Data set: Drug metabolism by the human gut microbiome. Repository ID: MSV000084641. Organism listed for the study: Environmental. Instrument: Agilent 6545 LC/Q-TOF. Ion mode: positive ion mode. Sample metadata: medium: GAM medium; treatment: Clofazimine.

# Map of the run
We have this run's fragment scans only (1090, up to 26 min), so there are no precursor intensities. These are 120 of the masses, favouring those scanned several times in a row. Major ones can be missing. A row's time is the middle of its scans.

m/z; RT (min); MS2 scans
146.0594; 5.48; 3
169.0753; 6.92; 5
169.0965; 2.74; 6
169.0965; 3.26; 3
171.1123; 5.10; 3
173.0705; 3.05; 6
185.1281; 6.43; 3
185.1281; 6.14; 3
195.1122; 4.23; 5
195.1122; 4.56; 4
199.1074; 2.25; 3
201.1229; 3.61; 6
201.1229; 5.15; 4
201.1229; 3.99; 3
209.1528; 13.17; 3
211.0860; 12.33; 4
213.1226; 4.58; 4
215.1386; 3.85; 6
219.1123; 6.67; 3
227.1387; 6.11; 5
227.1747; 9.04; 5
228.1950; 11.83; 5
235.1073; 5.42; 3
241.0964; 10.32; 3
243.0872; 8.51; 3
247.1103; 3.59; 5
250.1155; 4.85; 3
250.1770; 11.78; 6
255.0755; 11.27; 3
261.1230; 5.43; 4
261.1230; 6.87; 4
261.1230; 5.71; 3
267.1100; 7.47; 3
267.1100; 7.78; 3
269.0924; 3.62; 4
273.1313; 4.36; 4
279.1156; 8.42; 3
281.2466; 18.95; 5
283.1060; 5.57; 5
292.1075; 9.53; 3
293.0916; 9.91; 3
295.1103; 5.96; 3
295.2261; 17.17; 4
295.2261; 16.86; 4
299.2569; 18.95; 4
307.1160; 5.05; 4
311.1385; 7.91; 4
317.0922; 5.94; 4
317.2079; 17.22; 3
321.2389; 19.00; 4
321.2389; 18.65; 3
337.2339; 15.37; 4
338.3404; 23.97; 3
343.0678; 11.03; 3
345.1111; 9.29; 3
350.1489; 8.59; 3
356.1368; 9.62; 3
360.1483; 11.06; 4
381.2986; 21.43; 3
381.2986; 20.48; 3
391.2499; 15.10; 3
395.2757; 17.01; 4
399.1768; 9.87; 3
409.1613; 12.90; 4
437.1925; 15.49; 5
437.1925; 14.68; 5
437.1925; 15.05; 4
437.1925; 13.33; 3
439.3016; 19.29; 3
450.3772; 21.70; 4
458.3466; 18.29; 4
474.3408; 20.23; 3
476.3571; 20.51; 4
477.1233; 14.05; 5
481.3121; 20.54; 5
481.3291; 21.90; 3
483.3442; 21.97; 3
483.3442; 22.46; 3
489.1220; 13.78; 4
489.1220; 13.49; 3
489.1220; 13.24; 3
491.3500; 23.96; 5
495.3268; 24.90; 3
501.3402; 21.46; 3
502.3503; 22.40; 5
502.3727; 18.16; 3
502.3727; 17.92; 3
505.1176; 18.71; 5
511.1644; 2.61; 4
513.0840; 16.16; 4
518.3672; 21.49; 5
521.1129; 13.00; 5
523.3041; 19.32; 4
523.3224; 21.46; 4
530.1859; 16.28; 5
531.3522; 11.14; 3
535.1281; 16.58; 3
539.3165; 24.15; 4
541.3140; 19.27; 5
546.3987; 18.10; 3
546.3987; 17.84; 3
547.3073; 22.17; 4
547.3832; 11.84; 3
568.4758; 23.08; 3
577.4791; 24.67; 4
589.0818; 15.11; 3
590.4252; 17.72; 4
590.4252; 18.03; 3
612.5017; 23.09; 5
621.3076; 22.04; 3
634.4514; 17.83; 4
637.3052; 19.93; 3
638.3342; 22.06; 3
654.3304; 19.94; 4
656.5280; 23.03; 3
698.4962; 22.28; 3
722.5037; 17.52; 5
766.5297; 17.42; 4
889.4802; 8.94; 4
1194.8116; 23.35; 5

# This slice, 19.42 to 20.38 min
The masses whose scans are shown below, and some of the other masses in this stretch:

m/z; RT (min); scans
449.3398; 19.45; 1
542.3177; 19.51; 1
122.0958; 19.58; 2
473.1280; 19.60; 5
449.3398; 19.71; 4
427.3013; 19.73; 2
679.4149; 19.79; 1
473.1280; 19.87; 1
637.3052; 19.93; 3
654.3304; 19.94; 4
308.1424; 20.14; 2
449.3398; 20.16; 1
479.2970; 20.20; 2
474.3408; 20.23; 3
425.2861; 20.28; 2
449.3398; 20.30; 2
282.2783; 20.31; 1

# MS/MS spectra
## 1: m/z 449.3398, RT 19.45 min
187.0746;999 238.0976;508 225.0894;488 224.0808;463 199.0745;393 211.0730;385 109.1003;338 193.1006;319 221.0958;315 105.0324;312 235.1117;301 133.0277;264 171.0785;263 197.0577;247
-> Tentative composition C31H45O2+. (p = 0.88). Likely class: Prenol lipids.
Peak formulas, by exact mass: 105.0324 C7H5O+; 109.1003 C8H13+; 133.0277 C8H5O2+; 187.0746 C12H11O2+; 193.1006 C15H13+; 199.0745 C13H11O2+; 221.0958 C16H13O+; 225.0894 C15H13O2+; 235.1117 C17H15O+; 238.0976 C16H14O2+•

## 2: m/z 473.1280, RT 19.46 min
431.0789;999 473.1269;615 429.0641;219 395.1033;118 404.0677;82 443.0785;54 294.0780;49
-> Likely formula C27H22Cl2N4 ([M+H]+, ion C27H23Cl2N4+).

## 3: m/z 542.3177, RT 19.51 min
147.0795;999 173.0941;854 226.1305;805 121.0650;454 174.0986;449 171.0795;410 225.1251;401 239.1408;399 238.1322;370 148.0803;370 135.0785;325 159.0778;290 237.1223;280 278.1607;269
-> Ion formula C32H45O7+; adduct and structure open. What was isolated is the M+1 isotope of that ion.

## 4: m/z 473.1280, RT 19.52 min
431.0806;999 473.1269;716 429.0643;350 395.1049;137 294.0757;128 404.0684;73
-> Likely formula C27H22Cl2N4 ([M+H]+, ion C27H23Cl2N4+). (p = 1.00).
Peak formulas, by exact mass: 429.0643 C24H15Cl2N4+ (C3H8 lost); 431.0806 C24H17Cl2N4+ (C3H6 lost); 473.1269 precursor

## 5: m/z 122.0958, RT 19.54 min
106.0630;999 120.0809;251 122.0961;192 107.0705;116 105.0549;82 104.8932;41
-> Tentative composition C8H12N+. The call may need more than this one scan. Some main peaks are unassigned, so the spectrum may be mixed.

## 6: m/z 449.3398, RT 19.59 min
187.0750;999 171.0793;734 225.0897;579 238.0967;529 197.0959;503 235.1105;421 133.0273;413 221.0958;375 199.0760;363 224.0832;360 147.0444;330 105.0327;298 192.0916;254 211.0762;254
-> Likely formula C31H44O2 ([M+H]+, ion C31H45O2+). (p = 0.75).
Candidates, with the chance of each: Phytonadione epoxide, (E,2S,3R)-, CC(=CCC12OC1(C)C(=O)c1ccccc1C2=O)CCCC(C)CCCC(C)CCCC(C)C as [M+H-H2O]+ 9%; CC(C=CCC(C)CCCC(C)CCCC(C)C)=CC=C1C(=O)c2ccccc2C(=O)C1C as [M+H]+ (in silico) 6%; C#CC(C)(CCCC(C)CCCC(C)CCCC(C)C)C1=C(C)C(=O)c2ccccc2C1=O as [M+H]+ 3%; not listed 82%
Peak formulas, by exact mass: 105.0327 C7H5O+; 133.0273 C8H5O2+; 147.0444 C9H7O2+; 171.0793 C12H11O+; 187.0750 C12H11O2+; 192.0916 C15H12+•; 197.0959 C14H13O+; 221.0958 C16H13O+; 224.0832 C15H12O2+•; 225.0897 C15H13O2+; 235.1105 C17H15O+

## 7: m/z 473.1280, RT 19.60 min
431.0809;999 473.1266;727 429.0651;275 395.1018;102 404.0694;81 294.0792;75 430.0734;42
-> Likely formula C27H22Cl2N4 ([M+H]+, ion C27H23Cl2N4+). (p = 1.00).
Peak formulas, by exact mass: 404.0694 C23H16Cl2N3+ (C4H7N lost); 429.0651 C24H15Cl2N4+ (C3H8 lost); 431.0809 C24H17Cl2N4+ (C3H6 lost); 473.1266 precursor

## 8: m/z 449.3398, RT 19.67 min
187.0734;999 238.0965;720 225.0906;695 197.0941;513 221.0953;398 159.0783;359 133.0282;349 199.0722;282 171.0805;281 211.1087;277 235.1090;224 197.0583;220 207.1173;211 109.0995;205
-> Ion formula C31H45O2+; adduct and structure open. This scan alone may not settle the call.

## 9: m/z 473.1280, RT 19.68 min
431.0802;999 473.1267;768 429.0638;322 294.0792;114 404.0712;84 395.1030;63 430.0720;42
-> Likely formula C27H22Cl2N4 ([M+H]+, ion C27H23Cl2N4+). (p = 1.00).
Peak formulas, by exact mass: 395.1030 C24H16ClN4+ (C3H7Cl lost); 404.0712 C23H16Cl2N3+ (C4H7N lost); 429.0638 C24H15Cl2N4+ (C3H8 lost); 431.0802 C24H17Cl2N4+ (C3H6 lost); 473.1267 precursor

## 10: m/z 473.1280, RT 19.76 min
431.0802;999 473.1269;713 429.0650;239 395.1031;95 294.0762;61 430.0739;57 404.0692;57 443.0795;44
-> Likely formula C27H22Cl2N4 ([M+H]+, ion C27H23Cl2N4+). (p = 1.00).
Peak formulas, by exact mass: 395.1031 C24H16ClN4+ (C3H7Cl lost); 404.0692 C23H16Cl2N3+ (C4H7N lost); 429.0650 C24H15Cl2N4+ (C3H8 lost); 431.0802 C24H17Cl2N4+ (C3H6 lost); 443.0795 C25H17Cl2N4+ (C2H6 lost); 473.1269 precursor

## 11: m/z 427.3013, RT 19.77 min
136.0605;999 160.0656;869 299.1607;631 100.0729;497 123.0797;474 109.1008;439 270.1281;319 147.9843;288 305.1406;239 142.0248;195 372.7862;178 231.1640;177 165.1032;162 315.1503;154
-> Low-mass fragments fit 123.0797 C8H11O+, 109.1008 C8H13+. No formula scored well. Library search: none.

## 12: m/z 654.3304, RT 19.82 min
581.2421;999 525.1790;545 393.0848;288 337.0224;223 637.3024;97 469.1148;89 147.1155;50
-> [M+NH4]+ of C33H50O8P2, probably CC(C)(C)c1ccc(OP2(=O)OCC3(CO2)COP(=O)(Oc2ccc(C(C)(C)C)cc2C(C)(C)C)OC3)c(C(C)(C)C)c1. (p = 0.72).
Candidates for C33H50O8P2 [M+NH4]+, with the chance of each: CC(C)(C)c1ccc(OP2(=O)OCC3(CO2)COP(=O)(Oc2ccc(C(C)(C)C)cc2C(C)(C)C)OC3)c(C(C)(C)C)c1 72%; not listed 28%
Peak formulas, by exact mass: 147.1155 C11H15+; 337.0224 C11H15O8P2+; 393.0848 C15H23O8P2+; 469.1148 C21H27O8P2+ (C12H27N lost); 525.1790 C25H35O8P2+ (C8H19N lost); 581.2421 C29H43O8P2+ (C4H11N lost); 637.3024 C33H51O8P2+ (NH3 lost)

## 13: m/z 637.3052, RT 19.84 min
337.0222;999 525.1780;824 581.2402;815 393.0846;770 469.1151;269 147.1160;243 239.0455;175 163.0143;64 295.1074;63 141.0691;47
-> Comes out with scan 12, and the two masses fit one molecule, C33H50O8P2, as [M+NH4]+ there and [M+H]+ here. So this ion is probably C33H51O8P2+.
Candidates for C33H50O8P2 [M+H]+, with the chance of each: CC(C)(C)c1ccc(OP2(=O)OCC3(CO2)COP(=O)(Oc2ccc(C(C)(C)C)cc2C(C)(C)C)OC3)c(C(C)(C)C)c1 47%; not listed 53%
Peak formulas, by exact mass: 141.0691 C11H9+; 147.1160 C11H15+; 163.0143 C5H8O4P+; 239.0455 C11H12O4P+; 295.1074 C15H20O4P+; 337.0222 C11H15O8P2+; 393.0846 C15H23O8P2+; 469.1151 C21H27O8P2+ (C12H24 lost); 525.1780 C25H35O8P2+ (C8H16 lost); 581.2402 C29H43O8P2+ (C4H8 lost)

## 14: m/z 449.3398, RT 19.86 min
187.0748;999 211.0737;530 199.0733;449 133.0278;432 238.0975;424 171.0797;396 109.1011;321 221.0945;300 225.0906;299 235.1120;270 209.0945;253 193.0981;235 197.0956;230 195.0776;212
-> Likely formula C31H44O2 ([M+H]+, ion C31H45O2+). (p = 0.78). Likely class: Prenol lipids.
Candidates, with the chance of each: CC(=CCC1=C(C)C(=O)c2ccccc2C1=O)CCC=C(C)CCCC(C)CCCC(C)C as [M+H]+ 27%; Phytonadione epoxide, (E,2S,3R)-, CC(=CCC12OC1(C)C(=O)c1ccccc1C2=O)CCCC(C)CCCC(C)CCCC(C)C as [M+H-H2O]+ 9%; not listed 64%
Peak formulas, by exact mass: 109.1011 C8H13+; 133.0278 C8H5O2+; 171.0797 C12H11O+; 187.0748 C12H11O2+; 197.0956 C14H13O+; 209.0945 C15H13O+; 211.0737 C14H11O2+; 221.0945 C16H13O+; 225.0906 C15H13O2+; 238.0975 C16H14O2+•

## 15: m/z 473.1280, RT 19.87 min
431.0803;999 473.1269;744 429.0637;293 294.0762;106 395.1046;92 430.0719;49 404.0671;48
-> Likely formula C27H22Cl2N4 ([M+H]+, ion C27H23Cl2N4+). (p = 1.00). Likely class: Diazanaphthalenes.
Peak formulas, by exact mass: 395.1046 C24H16ClN4+ (C3H7Cl lost); 431.0803 C24H17Cl2N4+ (C3H6 lost); 473.1269 precursor

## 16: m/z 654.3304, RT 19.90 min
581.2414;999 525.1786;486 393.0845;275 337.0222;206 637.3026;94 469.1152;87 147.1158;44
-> [M+NH4]+ of C33H50O8P2, probably CC(C)(C)c1ccc(OP2(=O)OCC3(CO2)COP(=O)(Oc2ccc(C(C)(C)C)cc2C(C)(C)C)OC3)c(C(C)(C)C)c1. (p = 0.72).
Candidates for C33H50O8P2 [M+NH4]+, with the chance of each: CC(C)(C)c1ccc(OP2(=O)OCC3(CO2)COP(=O)(Oc2ccc(C(C)(C)C)cc2C(C)(C)C)OC3)c(C(C)(C)C)c1 72%; not listed 28%
Peak formulas, by exact mass: 147.1158 C11H15+; 337.0222 C11H15O8P2+; 393.0845 C15H23O8P2+; 469.1152 C21H27O8P2+ (C12H27N lost); 525.1786 C25H35O8P2+ (C8H19N lost); 581.2414 C29H43O8P2+ (C4H11N lost); 637.3026 C33H51O8P2+ (NH3 lost)

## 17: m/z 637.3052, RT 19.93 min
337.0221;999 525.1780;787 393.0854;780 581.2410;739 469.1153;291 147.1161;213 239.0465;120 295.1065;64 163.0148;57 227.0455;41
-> Appears at about the same time as scan 12, and together they fit one molecule, C33H50O8P2, as [M+NH4]+ there and [M+H]+ here. The ion is then C33H51O8P2+.
Candidates for C33H50O8P2 [M+H]+, with the chance of each: CC(C)(C)c1ccc(OP2(=O)OCC3(CO2)COP(=O)(Oc2ccc(C(C)(C)C)cc2C(C)(C)C)OC3)c(C(C)(C)C)c1 47%; not listed 53%
Peak formulas, by exact mass: 147.1161 C11H15+; 163.0148 C5H8O4P+; 227.0455 C10H12O4P+; 239.0465 C11H12O4P+; 295.1065 C8H25O7P2+; 337.0221 C11H15O8P2+; 393.0854 C15H23O8P2+; 469.1153 C21H27O8P2+ (C12H24 lost); 525.1780 C25H35O8P2+ (C8H16 lost); 581.2410 C29H43O8P2+ (C4H8 lost)

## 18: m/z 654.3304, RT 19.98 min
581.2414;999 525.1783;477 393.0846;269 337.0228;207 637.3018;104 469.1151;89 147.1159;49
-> [M+NH4]+ of C33H50O8P2; best candidate, uncertain: CC(C)(C)c1ccc(OP2(=O)OCC3(CO2)COP(=O)(Oc2ccc(C(C)(C)C)cc2C(C)(C)C)OC3)c(C(C)(C)C)c1. (p = 0.65). Likely class: Organic phosphoric acids and derivatives.
Candidates for C33H50O8P2 [M+NH4]+, with the chance of each: CC(C)(C)c1ccc(OP2(=O)OCC3(CO2)COP(=O)(Oc2ccc(C(C)(C)C)cc2C(C)(C)C)OC3)c(C(C)(C)C)c1 65%; not listed 35%
Peak formulas, by exact mass: 147.1159 C11H15+; 337.0228 C11H15O8P2+; 393.0846 C15H23O8P2+; 469.1151 C21H27O8P2+ (C12H27N lost); 525.1783 C25H35O8P2+ (C8H19N lost); 581.2414 C29H43O8P2+ (C4H11N lost); 637.3018 C33H51O8P2+ (NH3 lost)

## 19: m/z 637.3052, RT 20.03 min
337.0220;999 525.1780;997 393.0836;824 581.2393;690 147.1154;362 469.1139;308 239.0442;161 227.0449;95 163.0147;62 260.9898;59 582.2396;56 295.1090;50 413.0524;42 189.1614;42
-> This mass peaks at the same time as that of scan 12, and together they fit one molecule, C33H50O8P2, as [M+NH4]+ there and [M+H]+ here. So this ion is probably C33H51O8P2+.
Candidates for C33H50O8P2 [M+H]+, with the chance of each: CC(C)(C)c1ccc(OP2(=O)OCC3(CO2)COP(=O)(Oc2ccc(C(C)(C)C)cc2C(C)(C)C)OC3)c(C(C)(C)C)c1 47%; not listed 53%
Peak formulas, by exact mass: 147.1154 C11H15+; 163.0147 C5H8O4P+; 227.0449 C10H12O4P+; 239.0442 C4H17O7P2+; 295.1090 C15H20O4P+; 337.0220 C11H15O8P2+; 393.0836 C15H23O8P2+; 413.0524 C17H19O8P2+; 525.1780 C25H35O8P2+ (C8H16 lost); 581.2393 C29H43O8P2+ (C4H8 lost)

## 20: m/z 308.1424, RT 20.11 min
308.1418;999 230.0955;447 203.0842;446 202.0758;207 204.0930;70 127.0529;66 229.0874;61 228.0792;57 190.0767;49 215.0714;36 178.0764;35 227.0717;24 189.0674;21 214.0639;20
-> Likely formula C23H17N ([M+H]+, ion C23H18N+). (p = 0.99).
Peak formulas, by exact mass: 127.0529 C10H7+ (C13H11N lost); 190.0767 C15H10+•; 203.0842 C16H11+ (C7H7N lost); 204.0930 C16H12+•; 228.0792 C17H10N+ (C6H8 lost); 229.0874 C17H11N+•; 230.0955 C17H12N+ (C6H6 lost); 308.1418 precursor

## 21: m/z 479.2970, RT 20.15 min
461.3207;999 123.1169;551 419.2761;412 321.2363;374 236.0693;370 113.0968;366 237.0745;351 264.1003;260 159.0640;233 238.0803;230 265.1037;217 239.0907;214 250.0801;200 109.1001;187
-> Precursor loses C2H4O2 to 419.2761. Low-mass fragments fit 123.1169 C9H15+. No formula scored well. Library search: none.

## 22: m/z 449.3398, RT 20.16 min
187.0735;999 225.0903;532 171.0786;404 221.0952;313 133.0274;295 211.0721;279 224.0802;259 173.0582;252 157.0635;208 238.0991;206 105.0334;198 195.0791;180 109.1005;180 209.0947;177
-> Tentative composition C31H45O2+.

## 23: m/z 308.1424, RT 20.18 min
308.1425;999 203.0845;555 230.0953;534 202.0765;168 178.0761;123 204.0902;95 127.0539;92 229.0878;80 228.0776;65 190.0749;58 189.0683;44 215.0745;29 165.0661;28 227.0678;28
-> Likely formula C23H17N ([M+H]+, ion C23H18N+). (p = 0.99).
Peak formulas, by exact mass: 127.0539 C10H7+ (C13H11N lost); 178.0761 C14H10+•; 189.0683 C15H9+ (C8H9N lost); 202.0765 C16H10+•; 203.0845 C16H11+ (C7H7N lost); 229.0878 C17H11N+•; 230.0953 C17H12N+ (C6H6 lost); 308.1425 precursor

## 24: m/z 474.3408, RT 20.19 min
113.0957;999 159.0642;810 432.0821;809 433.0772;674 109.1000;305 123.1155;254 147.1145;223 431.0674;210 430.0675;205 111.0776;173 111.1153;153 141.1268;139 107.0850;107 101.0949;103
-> Low-mass fragments fit 141.1268 C9H17O+, 113.0957 C7H13O+, 107.0850 C8H11+. No formula scored well. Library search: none.

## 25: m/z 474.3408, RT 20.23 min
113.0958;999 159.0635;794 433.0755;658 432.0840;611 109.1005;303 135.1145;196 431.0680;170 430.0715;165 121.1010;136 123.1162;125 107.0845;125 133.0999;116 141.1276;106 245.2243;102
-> Low-mass fragments fit 123.1162 C9H15+, 121.1010 C9H13+, 113.0958 C7H13O+, 109.1005 C8H13+. No formula scored well. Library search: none.

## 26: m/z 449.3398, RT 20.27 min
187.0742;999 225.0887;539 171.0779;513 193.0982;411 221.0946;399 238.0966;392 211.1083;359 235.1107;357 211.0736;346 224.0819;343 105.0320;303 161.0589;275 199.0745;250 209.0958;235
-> Likely formula C31H44O2 ([M+H]+, ion C31H45O2+). (p = 0.78).
Candidates, with the chance of each: CC(=CCC1=C(C)C(=O)c2ccccc2C1=O)CCC=C(C)CCCC(C)CCCC(C)C as [M+H]+ 27%; Phytonadione epoxide, (E,2S,3R)-, CC(=CCC12OC1(C)C(=O)c1ccccc1C2=O)CCCC(C)CCCC(C)CCCC(C)C as [M+H-H2O]+ 9%; not listed 64%
Peak formulas, by exact mass: 161.0589 C10H9O2+; 187.0742 C12H11O2+; 199.0745 C13H11O2+; 209.0958 C15H13O+; 211.0736 C14H11O2+; 221.0946 C16H13O+; 224.0819 C15H12O2+•; 235.1107 C17H15O+

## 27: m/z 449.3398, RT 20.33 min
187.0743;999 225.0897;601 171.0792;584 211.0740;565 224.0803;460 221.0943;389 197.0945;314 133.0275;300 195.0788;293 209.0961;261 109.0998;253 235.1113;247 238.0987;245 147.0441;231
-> Likely formula C31H44O2 ([M+H]+, ion C31H45O2+). (p = 0.79).
Candidates, with the chance of each: CC(=CCC1=C(C)C(=O)c2ccccc2C1=O)CCC=C(C)CCCC(C)CCCC(C)C as [M+H]+ 27%; Phytonadione epoxide, (E,2S,3R)-, CC(=CCC12OC1(C)C(=O)c1ccccc1C2=O)CCCC(C)CCCC(C)CCCC(C)C as [M+H-H2O]+ 9%; not listed 64%
Peak formulas, by exact mass: 109.0998 C8H13+; 133.0275 C8H5O2+; 147.0441 C9H7O2+; 171.0792 C12H11O+; 187.0743 C12H11O2+; 195.0788 C14H11O+; 197.0945 C14H13O+; 209.0961 C15H13O+; 211.0740 C14H11O2+; 221.0943 C16H13O+; 225.0897 C15H13O2+; 235.1113 C17H15O+; 238.0987 C16H14O2+•

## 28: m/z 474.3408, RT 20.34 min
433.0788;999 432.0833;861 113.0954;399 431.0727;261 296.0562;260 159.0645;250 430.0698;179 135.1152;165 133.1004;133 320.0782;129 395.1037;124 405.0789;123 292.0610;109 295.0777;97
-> Ion formula C25H48NO7+; adduct and structure open. This scan alone may not settle the call. Some main peaks are unassigned, so the spectrum may be mixed.

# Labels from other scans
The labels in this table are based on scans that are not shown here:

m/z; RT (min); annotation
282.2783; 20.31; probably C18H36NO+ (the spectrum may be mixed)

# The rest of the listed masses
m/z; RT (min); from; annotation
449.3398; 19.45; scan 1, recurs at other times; tentatively C31H45O2+ (perhaps background, or a peak's tail)
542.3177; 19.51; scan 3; perhaps an isotope peak of C32H45O7+
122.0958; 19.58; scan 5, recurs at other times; tentatively C8H12N+ (the spectrum may be mixed) (perhaps background, or a peak's tail)
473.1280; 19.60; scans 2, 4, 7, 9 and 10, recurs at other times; probably C27H22Cl2N4 [M+H]+ (perhaps background, or a peak's tail)
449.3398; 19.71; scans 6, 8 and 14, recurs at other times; probably C31H44O2 [M+H]+ (perhaps background, or a peak's tail)
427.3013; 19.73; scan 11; not assigned
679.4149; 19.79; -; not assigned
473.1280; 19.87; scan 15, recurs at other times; probably C27H22Cl2N4 [M+H]+ (perhaps background, or a peak's tail)
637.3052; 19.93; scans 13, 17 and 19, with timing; probably [M+H]+ of the molecule that gives 654.3304 (C33H50O8P2), usually a lab contaminant
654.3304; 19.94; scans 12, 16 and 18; likely CC(C)(C)c1ccc(OP2(=O)OCC3(CO2)COP(=O)(Oc2ccc(C(C)(C)C)cc2C(C)(C)C)OC3)c(C(C)(C)C)c1, C33H50O8P2 [M+NH4]+, usually a lab contaminant
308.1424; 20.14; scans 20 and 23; probably C23H17N [M+H]+
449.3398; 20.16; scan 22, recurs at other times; tentatively C31H45O2+ (perhaps background, or a peak's tail)
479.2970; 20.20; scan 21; not assigned
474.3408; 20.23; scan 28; probably C25H48NO7+ (the spectrum may be mixed)
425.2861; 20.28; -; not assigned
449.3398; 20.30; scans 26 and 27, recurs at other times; probably C31H44O2 [M+H]+ (perhaps background, or a peak's tail)

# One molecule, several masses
- At 19.94 min, 2 masses probably come from one molecule, likely CC(C)(C)c1ccc(OP2(=O)OCC3(CO2)COP(=O)(Oc2ccc(C(C)(C)C)cc2C(C)(C)C)OC3)c(C(C)(C)C)c1 (C33H50O8P2), usually a lab contaminant: 654.3304 [M+NH4]+ and 637.3052 [M+H]+.